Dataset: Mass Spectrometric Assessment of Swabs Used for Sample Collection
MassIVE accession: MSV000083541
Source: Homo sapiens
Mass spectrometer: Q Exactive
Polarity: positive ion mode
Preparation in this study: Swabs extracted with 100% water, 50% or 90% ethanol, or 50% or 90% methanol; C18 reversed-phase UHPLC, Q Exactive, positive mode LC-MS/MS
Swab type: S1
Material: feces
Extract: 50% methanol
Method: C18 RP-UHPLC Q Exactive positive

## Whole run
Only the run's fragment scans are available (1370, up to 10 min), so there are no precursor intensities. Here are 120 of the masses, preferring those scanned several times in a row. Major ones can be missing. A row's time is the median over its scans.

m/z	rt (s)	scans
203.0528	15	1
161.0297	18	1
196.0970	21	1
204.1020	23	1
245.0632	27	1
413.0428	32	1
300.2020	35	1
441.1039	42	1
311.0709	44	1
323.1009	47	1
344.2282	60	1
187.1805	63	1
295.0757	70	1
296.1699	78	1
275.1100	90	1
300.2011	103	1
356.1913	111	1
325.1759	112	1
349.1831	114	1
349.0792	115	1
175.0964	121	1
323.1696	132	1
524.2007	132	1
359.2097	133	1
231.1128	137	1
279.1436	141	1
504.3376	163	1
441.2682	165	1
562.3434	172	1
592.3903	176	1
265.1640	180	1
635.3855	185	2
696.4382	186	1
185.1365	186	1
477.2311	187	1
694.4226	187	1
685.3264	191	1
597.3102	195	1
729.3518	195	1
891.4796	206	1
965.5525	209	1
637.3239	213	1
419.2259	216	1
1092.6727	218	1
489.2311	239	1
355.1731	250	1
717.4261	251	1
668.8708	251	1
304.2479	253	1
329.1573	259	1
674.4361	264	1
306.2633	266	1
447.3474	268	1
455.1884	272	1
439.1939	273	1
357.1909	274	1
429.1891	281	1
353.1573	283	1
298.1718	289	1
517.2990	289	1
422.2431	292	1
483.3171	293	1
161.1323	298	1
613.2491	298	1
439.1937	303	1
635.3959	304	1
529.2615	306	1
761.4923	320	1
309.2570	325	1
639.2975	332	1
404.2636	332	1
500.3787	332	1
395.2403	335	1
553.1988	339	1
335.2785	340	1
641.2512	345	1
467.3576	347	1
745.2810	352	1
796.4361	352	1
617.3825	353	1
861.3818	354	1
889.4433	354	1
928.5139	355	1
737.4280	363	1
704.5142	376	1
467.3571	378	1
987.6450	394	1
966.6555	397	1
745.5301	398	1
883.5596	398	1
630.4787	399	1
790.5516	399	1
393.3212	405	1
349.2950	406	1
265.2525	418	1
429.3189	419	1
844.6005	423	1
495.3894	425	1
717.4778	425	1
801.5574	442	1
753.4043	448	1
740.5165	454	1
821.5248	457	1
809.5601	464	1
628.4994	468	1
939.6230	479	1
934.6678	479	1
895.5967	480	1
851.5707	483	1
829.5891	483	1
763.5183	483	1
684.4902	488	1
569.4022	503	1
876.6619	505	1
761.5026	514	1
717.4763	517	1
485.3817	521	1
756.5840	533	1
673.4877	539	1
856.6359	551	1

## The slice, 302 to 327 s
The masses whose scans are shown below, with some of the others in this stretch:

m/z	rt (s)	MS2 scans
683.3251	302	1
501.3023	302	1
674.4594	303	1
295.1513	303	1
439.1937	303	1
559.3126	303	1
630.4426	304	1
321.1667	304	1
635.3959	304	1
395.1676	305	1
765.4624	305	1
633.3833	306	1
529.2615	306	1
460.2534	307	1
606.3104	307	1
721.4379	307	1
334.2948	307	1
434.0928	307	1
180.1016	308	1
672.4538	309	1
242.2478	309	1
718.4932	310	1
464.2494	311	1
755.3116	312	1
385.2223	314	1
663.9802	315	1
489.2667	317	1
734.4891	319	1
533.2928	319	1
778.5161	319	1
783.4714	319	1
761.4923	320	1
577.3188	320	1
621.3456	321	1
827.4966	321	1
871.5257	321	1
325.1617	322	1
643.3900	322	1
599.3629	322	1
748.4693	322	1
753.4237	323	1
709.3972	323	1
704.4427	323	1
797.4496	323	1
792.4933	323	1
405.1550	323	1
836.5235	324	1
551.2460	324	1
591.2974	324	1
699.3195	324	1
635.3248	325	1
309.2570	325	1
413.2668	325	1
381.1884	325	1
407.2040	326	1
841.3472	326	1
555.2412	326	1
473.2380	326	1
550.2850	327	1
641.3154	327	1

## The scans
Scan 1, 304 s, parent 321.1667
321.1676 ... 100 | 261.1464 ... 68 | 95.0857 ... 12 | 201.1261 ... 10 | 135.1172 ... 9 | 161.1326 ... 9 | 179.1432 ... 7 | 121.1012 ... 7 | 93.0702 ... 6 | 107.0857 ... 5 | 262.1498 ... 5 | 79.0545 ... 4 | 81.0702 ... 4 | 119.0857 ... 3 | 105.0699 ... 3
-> Ion C16H26NaO5+, likely [M+Na]+ of C16H26O5; structure open. Confidence 0.93.
Peaks: 321.1676 C16H26NaO5+ (precursor); 261.1464 C14H22NaO3+ (loss of C2H4O2); 201.1261 C12H18NaO+; 179.1432 C12H19O+; 161.1326 C12H17+; 135.1172 C10H15+; 121.1012 C9H13+; 119.0857 C9H11+; 107.0857 C8H11+; 105.0699 C8H9+; 95.0857 C7H11+; 93.0702 C7H9+; 81.0702 C6H9+; 79.0545 C6H7+

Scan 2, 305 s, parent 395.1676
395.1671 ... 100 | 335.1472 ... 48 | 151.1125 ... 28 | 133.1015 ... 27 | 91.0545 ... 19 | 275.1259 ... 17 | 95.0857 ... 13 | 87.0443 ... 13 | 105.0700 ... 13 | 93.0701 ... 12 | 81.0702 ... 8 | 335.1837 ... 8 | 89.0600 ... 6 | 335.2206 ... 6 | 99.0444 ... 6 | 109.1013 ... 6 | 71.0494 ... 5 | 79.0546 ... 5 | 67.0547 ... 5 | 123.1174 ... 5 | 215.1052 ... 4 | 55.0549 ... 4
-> Ion C18H28NaO8+, likely [M+Na]+ of C18H28O8; structure open. Confidence 0.95.
Peaks: 395.1671 C18H28NaO8+ (precursor); 335.1472 C16H24NaO6+ (loss of C2H4O2); 275.1259 C14H20NaO4+; 215.1052 C12H16NaO2+; 151.1125 C10H15O+; 123.1174 C9H15+; 109.1013 C8H13+; 105.0700 C8H9+; 99.0444 C5H7O2+; 95.0857 C7H11+; 93.0701 C7H9+; 91.0545 C7H7+; 89.0600 C4H9O2+; 87.0443 C4H7O2+; 81.0702 C6H9+; 79.0546 C6H7+; 71.0494 C4H7O+; 67.0547 C5H7+; 55.0549 C4H7+

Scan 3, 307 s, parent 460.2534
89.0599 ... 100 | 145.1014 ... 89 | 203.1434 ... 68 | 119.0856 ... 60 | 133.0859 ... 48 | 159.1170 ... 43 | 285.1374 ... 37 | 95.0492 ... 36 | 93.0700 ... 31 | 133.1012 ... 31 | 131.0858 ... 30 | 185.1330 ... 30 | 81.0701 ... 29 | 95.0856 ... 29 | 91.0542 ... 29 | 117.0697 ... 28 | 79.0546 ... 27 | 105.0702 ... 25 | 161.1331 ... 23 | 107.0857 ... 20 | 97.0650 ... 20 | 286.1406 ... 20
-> Ion C22H38NO9+, likely [M+NH4]+ of C22H34O9; structure open. Confidence 0.90.
Peaks: 286.1406 C14H22O6+•; 203.1434 C14H19O+; 185.1330 C14H17+; 161.1331 C12H17+; 159.1170 C12H15+; 145.1014 C11H13+; 131.0858 C10H11+; 119.0856 C9H11+; 117.0697 C9H9+; 107.0857 C8H11+; 105.0702 C8H9+; 97.0650 C6H9O+; 95.0856 C7H11+; 95.0492 C6H7O+; 93.0700 C7H9+; 91.0542 C7H7+; 89.0599 C4H9O2+; 81.0701 C6H9+; 79.0546 C6H7+

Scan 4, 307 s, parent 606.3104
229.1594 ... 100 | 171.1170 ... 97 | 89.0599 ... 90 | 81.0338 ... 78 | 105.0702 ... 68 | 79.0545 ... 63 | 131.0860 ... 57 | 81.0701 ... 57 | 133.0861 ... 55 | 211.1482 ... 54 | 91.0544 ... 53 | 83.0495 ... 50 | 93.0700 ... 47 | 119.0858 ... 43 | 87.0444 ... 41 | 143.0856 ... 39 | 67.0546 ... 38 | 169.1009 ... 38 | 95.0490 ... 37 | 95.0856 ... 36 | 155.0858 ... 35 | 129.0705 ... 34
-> Ion C28H48NO13+, likely [M+NH4]+ of C28H44O13; structure open. Confidence 0.95.
Peaks: 229.1594 C16H21O+; 211.1482 C16H19+; 171.1170 C13H15+; 169.1009 C13H13+; 155.0858 C12H11+; 143.0856 C11H11+; 131.0860 C10H11+; 129.0705 C10H9+; 119.0858 C9H11+; 105.0702 C8H9+; 95.0856 C7H11+; 95.0490 C6H7O+; 93.0700 C7H9+; 91.0544 C7H7+; 89.0599 C4H9O2+; 87.0444 C4H7O2+; 83.0495 C5H7O+; 81.0701 C6H9+; 81.0338 C5H5O+; 79.0545 C6H7+; 67.0546 C5H7+

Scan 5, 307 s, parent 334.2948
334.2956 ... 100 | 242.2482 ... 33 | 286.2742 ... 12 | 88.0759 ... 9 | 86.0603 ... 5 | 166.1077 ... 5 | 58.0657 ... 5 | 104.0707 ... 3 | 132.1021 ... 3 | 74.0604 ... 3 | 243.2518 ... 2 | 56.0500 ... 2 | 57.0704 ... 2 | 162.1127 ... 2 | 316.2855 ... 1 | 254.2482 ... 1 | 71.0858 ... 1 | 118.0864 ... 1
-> Composition C18H40NO4+; not identified further. Confidence 0.99. Likely class: Organonitrogen compounds.
Peaks: 334.2956 C18H40NO4+ (precursor); 316.2855 C18H38NO3+ (loss of H2O); 286.2742 C17H36NO2+ (loss of CH4O2); 242.2482 C15H32NO+ (loss of C3H8O3); 166.1077 C6H16NO4+; 162.1127 C7H16NO3+; 132.1021 C6H14NO2+; 104.0707 C4H10NO2+; 88.0759 C4H10NO+; 86.0603 C4H8NO+; 74.0604 C3H8NO+; 58.0657 C3H8N+; 57.0704 C4H9+; 56.0500 C3H6N+

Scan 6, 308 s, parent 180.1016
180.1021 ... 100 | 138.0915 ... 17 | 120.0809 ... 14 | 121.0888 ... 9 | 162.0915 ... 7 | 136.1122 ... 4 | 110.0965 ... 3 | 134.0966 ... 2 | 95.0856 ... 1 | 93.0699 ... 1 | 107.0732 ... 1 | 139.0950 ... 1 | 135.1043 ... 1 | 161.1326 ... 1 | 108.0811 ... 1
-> Composition C10H14NO2+; not identified further. Confidence 0.99.
Peaks: 180.1021 C10H14NO2+ (precursor); 162.0915 C10H12NO+ (loss of H2O); 138.0915 C8H12NO+ (loss of C2H2O); 136.1122 C9H14N+ (loss of CO2); 134.0966 C9H12N+ (loss of CH2O2); 121.0888 C8H11N+•; 120.0809 C8H10N+ (loss of C2H4O2); 110.0965 C7H12N+ (loss of C3H2O2); 95.0856 C7H11+ (loss of C3H3NO2); 93.0699 C7H9+ (loss of C3H5NO2)

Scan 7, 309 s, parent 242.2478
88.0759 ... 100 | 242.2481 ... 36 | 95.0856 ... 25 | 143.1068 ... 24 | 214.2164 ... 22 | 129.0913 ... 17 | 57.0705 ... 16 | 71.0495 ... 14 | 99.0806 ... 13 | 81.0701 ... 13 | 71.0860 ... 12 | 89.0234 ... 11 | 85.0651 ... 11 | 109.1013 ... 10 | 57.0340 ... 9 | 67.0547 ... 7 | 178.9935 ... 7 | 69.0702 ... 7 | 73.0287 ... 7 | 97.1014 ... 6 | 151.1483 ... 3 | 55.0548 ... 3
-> Composition C15H32NO+; not identified further. May be an in-source fragment. Confidence 0.98.
Peaks: 242.2481 C15H32NO+ (precursor); 214.2164 C13H28NO+ (loss of C2H4); 109.1013 C8H13+; 99.0806 C6H11O+; 97.1014 C7H13+; 95.0856 C7H11+; 88.0759 C4H10NO+; 85.0651 C5H9O+; 81.0701 C6H9+; 71.0860 C5H11+; 71.0495 C4H7O+; 69.0702 C5H9+; 67.0547 C5H7+; 57.0705 C4H9+; 57.0340 C3H5O+

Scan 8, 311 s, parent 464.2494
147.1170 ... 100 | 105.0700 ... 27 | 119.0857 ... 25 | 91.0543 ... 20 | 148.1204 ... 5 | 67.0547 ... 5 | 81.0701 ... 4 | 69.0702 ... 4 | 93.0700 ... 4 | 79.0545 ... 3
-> Ion C21H38NO10+, likely [M+NH4]+ of C21H34O10; structure open. Confidence 0.95. Likely class: Carboxylic acids and derivatives.
Peaks: 147.1170 C11H15+; 119.0857 C9H11+; 105.0700 C8H9+; 91.0543 C7H7+; 81.0701 C6H9+; 67.0547 C5H7+

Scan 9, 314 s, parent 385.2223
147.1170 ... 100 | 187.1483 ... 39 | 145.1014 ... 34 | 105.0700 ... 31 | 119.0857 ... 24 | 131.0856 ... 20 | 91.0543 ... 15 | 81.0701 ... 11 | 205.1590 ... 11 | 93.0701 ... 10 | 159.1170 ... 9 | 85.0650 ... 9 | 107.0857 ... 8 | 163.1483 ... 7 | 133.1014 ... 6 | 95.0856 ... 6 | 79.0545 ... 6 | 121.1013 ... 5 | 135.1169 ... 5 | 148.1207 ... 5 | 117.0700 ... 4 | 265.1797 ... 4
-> Ion C20H33O7+, likely [M+H]+ of C20H32O7; structure open. Confidence 0.93.
Peaks: 265.1797 C16H25O3+; 205.1590 C14H21O+; 187.1483 C14H19+; 163.1483 C12H19+; 159.1170 C12H15+; 147.1170 C11H15+; 145.1014 C11H13+; 135.1169 C10H15+; 131.0856 C10H11+; 121.1013 C9H13+; 119.0857 C9H11+; 117.0700 C9H9+; 107.0857 C8H11+; 105.0700 C8H9+; 95.0856 C7H11+; 93.0701 C7H9+; 91.0543 C7H7+; 85.0650 C5H9O+; 81.0701 C6H9+; 79.0545 C6H7+

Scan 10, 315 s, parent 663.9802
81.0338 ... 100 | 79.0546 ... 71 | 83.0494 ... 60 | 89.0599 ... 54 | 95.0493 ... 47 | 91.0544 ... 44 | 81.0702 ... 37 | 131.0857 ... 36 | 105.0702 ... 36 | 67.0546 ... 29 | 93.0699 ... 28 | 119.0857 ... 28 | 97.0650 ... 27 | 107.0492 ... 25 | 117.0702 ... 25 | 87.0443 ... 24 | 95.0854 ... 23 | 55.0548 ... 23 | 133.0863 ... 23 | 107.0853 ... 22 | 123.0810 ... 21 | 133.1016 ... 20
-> Low-mass fragments fit 131.0857 C10H11+, 123.0810 C8H11O+, 119.0857 C9H11+, 117.0702 C9H9+, 107.0853 C8H11+, 107.0492 C7H7O+, 105.0702 C8H9+, 97.0650 C6H9O+, 95.0854 C7H11+, 95.0493 C6H7O+, 93.0699 C7H9+, 91.0544 C7H7+, 89.0599 C4H9O2+, 87.0443 C4H7O2+, 83.0494 C5H7O+, 81.0702 C6H9+, 81.0338 C5H5O+, 79.0546 C6H7+, 67.0546 C5H7+, 55.0548 C4H7+. Possible markers: 91.0544 (benzyl or tropylium), 89.0599 (polyethylene glycol unit).

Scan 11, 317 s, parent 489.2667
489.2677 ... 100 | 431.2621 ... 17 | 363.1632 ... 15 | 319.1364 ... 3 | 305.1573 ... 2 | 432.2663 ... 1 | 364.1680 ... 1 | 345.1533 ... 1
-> Ion C22H42NaO10+, likely [M+Na]+ of C22H42O10; structure open. Confidence 0.99.
Peaks: 489.2677 C22H42NaO10+ (precursor); 431.2621 C20H40NaO8+ (loss of C2H2O2); 363.1632 C14H28NaO9+; 345.1533 C14H26NaO8+; 319.1364 C12H24NaO8+; 305.1573 C12H26NaO7+
Chance of each structure for C22H42O10 [M+Na]+: CCCCCCCC(=O)OCCOCCOCCOCCOCCOCCOCC(=O)O 43%; CCCCC(CC)C(=O)OCCOCCOCCOCCOCCOCCOCC(=O)O 28%; other 29%

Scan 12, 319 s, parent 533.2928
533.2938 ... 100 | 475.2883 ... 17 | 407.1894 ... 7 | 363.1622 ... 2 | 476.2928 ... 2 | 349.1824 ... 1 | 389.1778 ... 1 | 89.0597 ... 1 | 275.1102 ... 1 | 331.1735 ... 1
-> Ion C24H46NaO11+, likely [M+Na]+ of C24H46O11; structure open. Confidence 0.98.
Peaks: 533.2938 C24H46NaO11+ (precursor); 475.2883 C22H44NaO9+ (loss of C2H2O2); 407.1894 C16H32NaO10+; 389.1778 C16H30NaO9+; 363.1622 C14H28NaO9+; 349.1824 C14H30NaO8+; 275.1102 C10H20NaO7+; 89.0597 C4H9O2+
Chance of each structure for C24H46O11 [M+Na]+: CCCCCCCC(=O)OCCOCCOCCOCCOCCOCCOCCOCC(=O)O 42%; CCCCC(CC)C(=O)OCCOCCOCCOCCOCCOCCOCCOCC(=O)O 28%; other 30%

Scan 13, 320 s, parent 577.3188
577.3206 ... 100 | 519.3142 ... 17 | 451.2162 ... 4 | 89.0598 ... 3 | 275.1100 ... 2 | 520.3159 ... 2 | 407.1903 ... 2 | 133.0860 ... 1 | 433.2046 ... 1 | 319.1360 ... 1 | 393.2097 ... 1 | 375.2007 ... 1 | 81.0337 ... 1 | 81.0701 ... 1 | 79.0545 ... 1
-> Ion C26H50NaO12+, likely [M+Na]+ of C26H50O12; structure open. Confidence 0.98.
Peaks: 577.3206 C26H50NaO12+ (precursor); 519.3142 C24H48NaO10+ (loss of C2H2O2); 433.2046 C18H34NaO10+; 393.2097 C16H34NaO9+; 319.1360 C12H24NaO8+; 275.1100 C10H20NaO7+; 89.0598 C4H9O2+; 81.0701 C6H9+; 81.0337 C5H5O+
Chance of each structure for C26H50O12 [M+Na]+: CCCCCCCC(=O)OCCOCCOCCOCCOCCOCCOCCOCCOCC(=O)O 34%; CCCCC(CC)C(=O)OCCOCCOCCOCCOCCOCCOCCOCCOCC(=O)O 28%; other 38%

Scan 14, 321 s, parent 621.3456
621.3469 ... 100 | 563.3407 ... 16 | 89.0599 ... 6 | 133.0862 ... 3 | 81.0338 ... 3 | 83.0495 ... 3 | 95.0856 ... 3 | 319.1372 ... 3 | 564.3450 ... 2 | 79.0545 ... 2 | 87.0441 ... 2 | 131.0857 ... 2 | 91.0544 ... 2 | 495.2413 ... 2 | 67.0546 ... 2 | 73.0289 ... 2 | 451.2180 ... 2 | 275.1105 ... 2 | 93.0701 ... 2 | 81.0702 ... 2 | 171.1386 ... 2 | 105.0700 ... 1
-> Ion C28H54NaO13+, likely [M+Na]+ of C28H54O13; structure open. Confidence 0.96.
Peaks: 621.3469 C28H54NaO13+ (precursor); 563.3407 C26H52NaO11+ (loss of C2H2O2); 495.2413 C20H40NaO12+; 451.2180 C20H35O11+; 319.1372 C12H24NaO8+; 275.1105 C10H20NaO7+; 171.1386 C10H19O2+; 131.0857 C10H11+; 105.0700 C8H9+; 95.0856 C7H11+; 93.0701 C7H9+; 91.0544 C7H7+; 89.0599 C4H9O2+; 87.0441 C4H7O2+; 83.0495 C5H7O+; 81.0702 C6H9+; 81.0338 C5H5O+; 79.0545 C6H7+; 73.0289 C3H5O2+; 67.0546 C5H7+
Chance of each structure for C28H54O13 [M+Na]+: CCCCCCCC(=O)OCCOCCOCCOCCOCCOCCOCCOCCOCCOCC(=O)O 28%; CCCCC(CC)C(=O)OCCOCCOCCOCCOCCOCCOCCOCCOCCOCC(=O)O 18%; other 54%

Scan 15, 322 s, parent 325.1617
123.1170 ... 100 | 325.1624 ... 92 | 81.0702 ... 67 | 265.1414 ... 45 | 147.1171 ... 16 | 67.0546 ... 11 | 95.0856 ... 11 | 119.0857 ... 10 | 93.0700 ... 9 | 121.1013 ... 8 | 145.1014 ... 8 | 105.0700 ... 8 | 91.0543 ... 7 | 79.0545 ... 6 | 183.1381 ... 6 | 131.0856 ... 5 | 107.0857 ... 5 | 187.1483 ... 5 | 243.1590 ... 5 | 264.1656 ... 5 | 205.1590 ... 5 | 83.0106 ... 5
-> Ion C15H26NaO6+, likely [M+Na]+ of C15H26O6; structure open. Confidence 0.95.
Peaks: 325.1624 C15H26NaO6+ (precursor); 265.1414 C13H22NaO4+ (loss of C2H4O2); 243.1590 C13H23O4+ (loss of C2H3NaO2); 205.1590 C14H21O+; 187.1483 C14H19+; 183.1381 C11H19O2+; 147.1171 C11H15+; 145.1014 C11H13+; 131.0856 C10H11+; 123.1170 C9H15+; 121.1013 C9H13+; 119.0857 C9H11+; 107.0857 C8H11+; 105.0700 C8H9+; 95.0856 C7H11+; 93.0700 C7H9+; 91.0543 C7H7+; 83.0106 C2H4NaO2+; 81.0702 C6H9+; 79.0545 C6H7+; 67.0546 C5H7+
Chance of each structure for C15H26O6 [M+Na]+: (3,6-diacetyloxy-2,4-dimethylheptyl) acetate, CC(=O)OCC(C)C(OC(C)=O)C(C)CC(C)OC(C)=O 5%; [(3R,4S,6R)-4,6-diacetyloxy-7-methyloctan-3-yl] acetate, CCC(OC(C)=O)C(CC(OC(C)=O)C(C)C)OC(C)=O 4%; CCCCCC(OC(C)=O)C(CCOC(C)=O)OC(C)=O (in silico) 3%; other 88%

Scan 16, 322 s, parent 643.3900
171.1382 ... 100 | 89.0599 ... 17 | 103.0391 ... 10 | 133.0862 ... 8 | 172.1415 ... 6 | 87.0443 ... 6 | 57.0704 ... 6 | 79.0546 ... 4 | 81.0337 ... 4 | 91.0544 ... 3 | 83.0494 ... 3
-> [M+H]+ of C30H58O14; a weak lead is CCCCCCCC(=O)OCCOCCOCCOCCOCCOCCOCCOCCOCCOCCOCC(=O)O or something close to it. Confidence 0.51.
Peaks: 171.1382 C10H19O2+; 103.0391 C4H7O3+; 89.0599 C4H9O2+; 87.0443 C4H7O2+; 81.0337 C5H5O+; 79.0546 C6H7+; 57.0704 C4H9+
Chance of each structure for C30H58O14 [M+H]+: CCCCCCCC(=O)OCCOCCOCCOCCOCCOCCOCCOCCOCCOCCOCC(=O)O 31%; CCCCC(CC)C(=O)OCCOCCOCCOCCOCCOCCOCCOCCOCCOCCOCC(=O)O 12%; other 57%

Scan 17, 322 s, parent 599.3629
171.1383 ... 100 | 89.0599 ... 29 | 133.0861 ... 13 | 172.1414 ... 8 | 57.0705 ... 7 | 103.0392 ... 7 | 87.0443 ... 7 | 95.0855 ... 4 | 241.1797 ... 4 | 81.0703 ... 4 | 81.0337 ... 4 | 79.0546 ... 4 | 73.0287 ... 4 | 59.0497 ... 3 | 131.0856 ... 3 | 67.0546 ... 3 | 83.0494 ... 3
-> Elutes with scan 14, and the two masses fit one molecule, C28H54O13, as [M+Na]+ there and [M+H]+ here. The ion is then C28H55O13+.
Peaks: 171.1383 C10H19O2+; 103.0392 C4H7O3+; 89.0599 C4H9O2+; 87.0443 C4H7O2+; 57.0705 C4H9+

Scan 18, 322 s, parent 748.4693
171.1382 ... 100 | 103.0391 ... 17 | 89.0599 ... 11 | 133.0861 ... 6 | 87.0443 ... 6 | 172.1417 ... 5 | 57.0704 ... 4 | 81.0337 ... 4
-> Ion C34H70NO16+, likely [M+NH4]+ of C34H66O16; structure open. Confidence 0.99.
Peaks: 171.1382 C10H19O2+; 103.0391 C4H7O3+; 89.0599 C4H9O2+; 87.0443 C4H7O2+
Chance of each structure for C34H66O16 [M+NH4]+: CCCCCCCC(=O)OCCOCCOCCOCCOCCOCCOCCOCCOCCOCCOCCOCCOCC(=O)O 46%; other 54%

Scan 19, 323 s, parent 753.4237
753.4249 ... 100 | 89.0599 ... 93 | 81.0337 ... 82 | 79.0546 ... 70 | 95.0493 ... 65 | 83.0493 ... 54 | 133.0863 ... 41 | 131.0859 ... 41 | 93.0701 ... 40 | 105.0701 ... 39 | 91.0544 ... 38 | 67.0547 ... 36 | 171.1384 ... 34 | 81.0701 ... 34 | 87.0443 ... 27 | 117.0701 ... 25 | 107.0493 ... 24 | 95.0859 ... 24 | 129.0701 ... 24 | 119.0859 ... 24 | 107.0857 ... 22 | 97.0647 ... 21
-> Appears at about the same time as scan 18, and the two masses fit one molecule, C34H66O16, as [M+NH4]+ there and [M+Na]+ here. That would make the ion C34H66NaO16+.
Peaks: 753.4249 C34H66NaO16+ (precursor); 171.1384 C10H19O2+; 131.0859 C10H11+; 129.0701 C10H9+; 119.0859 C9H11+; 117.0701 C9H9+; 107.0857 C8H11+; 107.0493 C7H7O+; 105.0701 C8H9+; 97.0647 C6H9O+; 95.0859 C7H11+; 95.0493 C6H7O+; 93.0701 C7H9+; 91.0544 C7H7+; 89.0599 C4H9O2+; 87.0443 C4H7O2+; 83.0493 C5H7O+; 81.0701 C6H9+; 81.0337 C5H5O+; 79.0546 C6H7+; 67.0547 C5H7+

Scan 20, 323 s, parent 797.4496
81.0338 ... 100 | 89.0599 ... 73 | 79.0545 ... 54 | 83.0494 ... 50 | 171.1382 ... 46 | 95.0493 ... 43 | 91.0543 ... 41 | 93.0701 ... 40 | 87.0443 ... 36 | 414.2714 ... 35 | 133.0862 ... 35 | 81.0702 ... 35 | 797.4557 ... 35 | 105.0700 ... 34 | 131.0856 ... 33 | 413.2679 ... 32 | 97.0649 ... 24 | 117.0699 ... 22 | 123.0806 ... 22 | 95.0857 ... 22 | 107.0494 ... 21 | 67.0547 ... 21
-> Ion C36H70NaO17+, likely [M+Na]+ of C36H70O17; structure open. This ion alone may not settle the call. Confidence 0.91.
Peaks: 797.4557 C36H70NaO17+ (precursor); 171.1382 C10H19O2+; 131.0856 C10H11+; 123.0806 C8H11O+; 117.0699 C9H9+; 107.0494 C7H7O+; 105.0700 C8H9+; 97.0649 C6H9O+; 95.0857 C7H11+; 95.0493 C6H7O+; 93.0701 C7H9+; 91.0543 C7H7+; 89.0599 C4H9O2+; 87.0443 C4H7O2+; 83.0494 C5H7O+; 81.0702 C6H9+; 81.0338 C5H5O+; 79.0545 C6H7+; 67.0547 C5H7+

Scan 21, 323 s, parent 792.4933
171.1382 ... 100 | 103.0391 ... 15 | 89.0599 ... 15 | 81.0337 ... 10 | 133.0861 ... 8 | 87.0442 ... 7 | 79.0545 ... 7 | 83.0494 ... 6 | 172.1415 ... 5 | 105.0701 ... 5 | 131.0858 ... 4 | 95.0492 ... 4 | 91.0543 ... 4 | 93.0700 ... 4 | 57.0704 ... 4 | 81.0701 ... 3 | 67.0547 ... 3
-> Comes out with scan 20, and the two masses fit one molecule, C36H70O17, as [M+Na]+ there and [M+NH4]+ here. So this ion is probably C36H74NO17+.
Peaks: 171.1382 C10H19O2+; 131.0858 C10H11+; 105.0701 C8H9+; 103.0391 C4H7O3+; 89.0599 C4H9O2+; 87.0442 C4H7O2+; 83.0494 C5H7O+; 81.0337 C5H5O+; 79.0545 C6H7+
Chance of each structure for C36H70O17 [M+NH4]+: CCCCCCCC(=O)OCCOCCOCCOCCOCCOCCOCCOCCOCCOCCOCCOCCOCCOCC(=O)O (in silico) 10%; CC(C)(C)OC(=O)COCCOCCOCCOCCOCCOCCOCCOCCOCCOCCOCCOCCOCC(=O)OC(C)(C)C 6%; other 84%

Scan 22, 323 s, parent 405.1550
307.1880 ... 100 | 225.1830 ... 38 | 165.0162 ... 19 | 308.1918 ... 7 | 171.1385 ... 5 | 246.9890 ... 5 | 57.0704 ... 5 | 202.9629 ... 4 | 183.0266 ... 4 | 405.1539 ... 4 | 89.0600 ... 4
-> Ion C16H30NaO8S+, likely [M+Na]+ of C16H30O8S; structure open. Confidence 0.97.
Peaks: 405.1539 C16H30NaO8S+ (precursor); 307.1880 C16H28NaO4+ (loss of H2O4S); 246.9890 C6H8NaO7S+; 225.1830 C12H26NaO2+; 202.9629 C4H4NaO6S+; 171.1385 C10H19O2+; 57.0704 C4H9+
Chance of each structure for C16H30O8S [M+Na]+: 4-(2-decoxyethoxy)-4-oxo-3-sulfobutanoic acid, CCCCCCCCCCOCCOC(=O)C(CC(=O)O)S(=O)(=O)O 24%; CCCCCCCCCCOCCOC(=O)CC(C(=O)O)S(=O)(=O)O (in silico) 13%; other 63%

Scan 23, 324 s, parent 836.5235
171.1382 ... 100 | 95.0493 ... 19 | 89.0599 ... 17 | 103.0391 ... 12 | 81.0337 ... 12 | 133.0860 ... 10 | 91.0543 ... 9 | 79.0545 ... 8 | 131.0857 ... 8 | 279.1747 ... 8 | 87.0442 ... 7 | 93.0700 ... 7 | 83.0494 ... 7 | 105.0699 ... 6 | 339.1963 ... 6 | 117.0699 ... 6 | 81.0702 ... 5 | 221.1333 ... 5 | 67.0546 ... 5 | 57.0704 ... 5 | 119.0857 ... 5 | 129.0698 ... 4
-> Ion C38H78NO18+, likely [M+NH4]+ of C38H74O18; structure open. Confidence 0.90.
Peaks: 339.1963 C22H27O3+; 279.1747 C20H23O+; 221.1333 C17H17+; 171.1382 C10H19O2+; 131.0857 C10H11+; 129.0698 C10H9+; 119.0857 C9H11+; 117.0699 C9H9+; 105.0699 C8H9+; 103.0391 C4H7O3+; 95.0493 C6H7O+; 93.0700 C7H9+; 91.0543 C7H7+; 89.0599 C4H9O2+; 87.0442 C4H7O2+; 83.0494 C5H7O+; 81.0702 C6H9+; 81.0337 C5H5O+; 79.0545 C6H7+; 67.0546 C5H7+; 57.0704 C4H9+
Chance of each structure for C38H74O18 [M+NH4]+: CCCCCCCC(=O)OCCOCCOCCOCCOCCOCCOCCOCCOCCOCCOCCOCCOCCOCCOCC(=O)O (in silico) 9%; CC(C)(C)OC(=O)COCCOCCOCCOCCOCCOCCOCCOCCOCCOCCOCCOCCOCCOCC(=O)OC(C)(C)C 4%; CCCCC(CC)C(=O)OCCOCCOCCOCCOCCOCCOCCOCCOCCOCCOCCOCCOCCOCCOCC(=O)O (in silico) 3%; other 84%

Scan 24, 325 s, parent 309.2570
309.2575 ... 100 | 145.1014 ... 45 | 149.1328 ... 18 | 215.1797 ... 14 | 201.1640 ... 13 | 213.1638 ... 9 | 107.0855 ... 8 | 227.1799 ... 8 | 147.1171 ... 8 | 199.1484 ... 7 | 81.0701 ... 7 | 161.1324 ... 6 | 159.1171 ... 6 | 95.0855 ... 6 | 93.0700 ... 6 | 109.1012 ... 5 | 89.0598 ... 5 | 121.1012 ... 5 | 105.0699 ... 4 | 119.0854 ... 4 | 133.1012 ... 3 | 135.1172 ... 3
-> Composition C23H33+; not identified further. May be an in-source fragment. Confidence 0.92.
Peaks: 309.2575 C23H33+ (precursor); 227.1799 C17H23+ (loss of C6H10); 215.1797 C16H23+ (loss of C7H10); 213.1638 C16H21+ (loss of C7H12); 201.1640 C15H21+; 199.1484 C15H19+; 161.1324 C12H17+; 159.1171 C12H15+; 149.1328 C11H17+; 147.1171 C11H15+; 145.1014 C11H13+; 135.1172 C10H15+; 121.1012 C9H13+; 119.0854 C9H11+; 109.1012 C8H13+; 107.0855 C8H11+; 105.0699 C8H9+; 95.0855 C7H11+; 93.0700 C7H9+; 81.0701 C6H9+

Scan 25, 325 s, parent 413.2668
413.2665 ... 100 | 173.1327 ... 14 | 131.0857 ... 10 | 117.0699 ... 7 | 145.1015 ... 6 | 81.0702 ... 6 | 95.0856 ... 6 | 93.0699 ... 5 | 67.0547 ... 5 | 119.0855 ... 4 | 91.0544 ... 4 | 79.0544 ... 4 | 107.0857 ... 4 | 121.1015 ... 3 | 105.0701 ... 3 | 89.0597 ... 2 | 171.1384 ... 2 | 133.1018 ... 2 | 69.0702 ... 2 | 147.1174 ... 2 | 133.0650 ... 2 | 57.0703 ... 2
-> Composition C24H38NaO4+; not identified further. This ion alone may not settle the call. Confidence 0.96.
Peaks: 413.2665 C24H38NaO4+ (precursor); 173.1327 C13H17+; 171.1384 C10H19O2+; 147.1174 C11H15+; 145.1015 C11H13+; 133.0650 C9H9O+; 131.0857 C10H11+; 121.1015 C9H13+; 119.0855 C9H11+; 117.0699 C9H9+; 107.0857 C8H11+; 105.0701 C8H9+; 95.0856 C7H11+; 93.0699 C7H9+; 91.0544 C7H7+; 81.0702 C6H9+; 79.0544 C6H7+; 69.0702 C5H9+; 67.0547 C5H7+; 57.0703 C4H9+

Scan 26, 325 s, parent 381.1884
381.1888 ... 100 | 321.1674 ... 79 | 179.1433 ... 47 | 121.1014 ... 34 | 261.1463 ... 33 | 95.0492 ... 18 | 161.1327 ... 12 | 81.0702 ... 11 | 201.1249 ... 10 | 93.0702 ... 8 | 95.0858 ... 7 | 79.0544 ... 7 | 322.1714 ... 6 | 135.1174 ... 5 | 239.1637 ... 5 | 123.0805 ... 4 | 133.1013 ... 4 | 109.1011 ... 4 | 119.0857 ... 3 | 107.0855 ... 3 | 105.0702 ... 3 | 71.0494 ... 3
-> Ion C18H30NaO7+, likely [M+Na]+ of C18H30O7; structure open. Confidence 0.97.
Peaks: 381.1888 C18H30NaO7+ (precursor); 321.1674 C16H26NaO5+ (loss of C2H4O2); 261.1463 C14H22NaO3+; 239.1637 C14H23O3+; 201.1249 C12H18NaO+; 179.1433 C12H19O+; 161.1327 C12H17+; 135.1174 C10H15+; 123.0805 C8H11O+; 121.1014 C9H13+; 119.0857 C9H11+; 109.1011 C8H13+; 107.0855 C8H11+; 95.0858 C7H11+; 95.0492 C6H7O+; 93.0702 C7H9+; 81.0702 C6H9+; 79.0544 C6H7+

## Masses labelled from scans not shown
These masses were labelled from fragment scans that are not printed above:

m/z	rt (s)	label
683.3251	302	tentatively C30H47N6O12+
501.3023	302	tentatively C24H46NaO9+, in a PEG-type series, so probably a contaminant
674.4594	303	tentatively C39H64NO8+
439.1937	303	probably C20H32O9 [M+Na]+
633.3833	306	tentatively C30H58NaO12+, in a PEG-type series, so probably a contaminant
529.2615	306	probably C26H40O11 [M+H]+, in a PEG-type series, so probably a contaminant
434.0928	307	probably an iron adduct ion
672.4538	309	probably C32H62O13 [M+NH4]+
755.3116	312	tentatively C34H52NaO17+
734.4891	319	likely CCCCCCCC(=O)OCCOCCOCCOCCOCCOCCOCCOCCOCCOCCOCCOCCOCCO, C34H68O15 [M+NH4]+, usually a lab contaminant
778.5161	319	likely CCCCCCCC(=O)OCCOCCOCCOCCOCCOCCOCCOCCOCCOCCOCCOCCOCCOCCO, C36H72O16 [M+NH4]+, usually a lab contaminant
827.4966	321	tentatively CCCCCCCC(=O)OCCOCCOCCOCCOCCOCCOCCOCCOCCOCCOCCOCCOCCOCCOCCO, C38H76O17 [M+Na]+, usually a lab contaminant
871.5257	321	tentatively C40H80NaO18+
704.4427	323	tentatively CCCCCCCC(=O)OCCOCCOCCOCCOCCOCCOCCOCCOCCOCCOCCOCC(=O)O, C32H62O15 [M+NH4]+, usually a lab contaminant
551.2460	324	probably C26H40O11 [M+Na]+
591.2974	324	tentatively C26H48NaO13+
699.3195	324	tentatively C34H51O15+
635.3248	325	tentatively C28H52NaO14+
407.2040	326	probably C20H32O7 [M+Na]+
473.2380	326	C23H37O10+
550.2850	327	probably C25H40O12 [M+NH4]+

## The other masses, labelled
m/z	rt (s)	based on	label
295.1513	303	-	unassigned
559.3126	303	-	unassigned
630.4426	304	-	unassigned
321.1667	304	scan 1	probably C16H26O5 [M+Na]+
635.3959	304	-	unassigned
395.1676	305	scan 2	probably C18H28O8 [M+Na]+
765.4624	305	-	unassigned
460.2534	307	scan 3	probably C22H34O9 [M+NH4]+
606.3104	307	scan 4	probably C28H44O13 [M+NH4]+
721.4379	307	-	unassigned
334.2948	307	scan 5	C18H40NO4+
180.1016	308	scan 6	C10H14NO2+
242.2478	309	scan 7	C15H32NO+
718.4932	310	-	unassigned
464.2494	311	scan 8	probably C21H34O10 [M+NH4]+
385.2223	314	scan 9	probably C20H32O7 [M+H]+
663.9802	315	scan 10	unassigned
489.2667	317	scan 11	probably C22H42O10 [M+Na]+, in a PEG-type series, so probably a contaminant
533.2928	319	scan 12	probably C24H46O11 [M+Na]+, in a PEG-type series, so probably a contaminant
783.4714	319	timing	probably [M+Na]+ of the molecule that gives 778.5161 (C36H72O16), usually a lab contaminant
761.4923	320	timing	probably [M+H]+ of the molecule that gives 778.5161 (C36H72O16), usually a lab contaminant
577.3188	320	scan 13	probably C26H50O12 [M+Na]+, in a PEG-type series, so probably a contaminant
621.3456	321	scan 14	probably C28H54O13 [M+Na]+, in a PEG-type series, so probably a contaminant
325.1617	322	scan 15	probably C15H26O6 [M+Na]+
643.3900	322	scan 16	tentatively CCCCCCCC(=O)OCCOCCOCCOCCOCCOCCOCCOCCOCCOCCOCC(=O)O or an isomer, C30H58O14 [M+H]+, usually a lab contaminant
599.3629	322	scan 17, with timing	probably [M+H]+ of the molecule that gives 621.3456 (C28H54O13), in a PEG-type series, so probably a contaminant
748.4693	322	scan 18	probably C34H66O16 [M+NH4]+
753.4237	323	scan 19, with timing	probably [M+Na]+ of the molecule that gives 748.4693 (C34H66O16)
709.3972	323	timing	probably [M+Na]+ of the molecule that gives 704.4427 (C32H62O15), usually a lab contaminant
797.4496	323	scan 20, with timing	probably [M+Na]+ of the molecule that gives 792.4933 (C36H70O17)
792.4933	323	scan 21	probably C36H70O17 [M+NH4]+
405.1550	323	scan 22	probably C16H30O8S [M+Na]+
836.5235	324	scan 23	probably C38H74O18 [M+NH4]+
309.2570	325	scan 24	probably C23H33+
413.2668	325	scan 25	probably C24H38NaO4+
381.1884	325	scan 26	probably C18H30O7 [M+Na]+
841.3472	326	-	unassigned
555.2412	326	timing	probably [M+Na]+ of the molecule that gives 550.2850 (C25H40O12)
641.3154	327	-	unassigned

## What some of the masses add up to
- At 319 s, 3 masses probably come from one molecule, likely CCCCCCCC(=O)OCCOCCOCCOCCOCCOCCOCCOCCOCCOCCOCCOCCOCCOCCO (C36H72O16), usually a lab contaminant: 778.5161 [M+NH4]+, 761.4923 [M+H]+ and 783.4714 [M+Na]+.
- At 321 s, 2 masses probably come from one molecule, C28H54O13, in a PEG-type series, so probably a contaminant: 621.3456 [M+Na]+ and 599.3629 [M+H]+.
- At 322 s, 2 masses probably come from one molecule, C34H66O16: 748.4693 [M+NH4]+ and 753.4237 [M+Na]+.
- At 323 s, 2 masses probably come from one molecule, tentatively CCCCCCCC(=O)OCCOCCOCCOCCOCCOCCOCCOCCOCCOCCOCCOCC(=O)O (C32H62O15), usually a lab contaminant: 704.4427 [M+NH4]+ and 709.3972 [M+Na]+.
- At 323 s, 2 masses probably come from one molecule, C36H70O17: 792.4933 [M+NH4]+ and 797.4496 [M+Na]+.
- At 327 s, 2 masses probably come from one molecule, C25H40O12: 550.2850 [M+NH4]+ and 555.2412 [M+Na]+.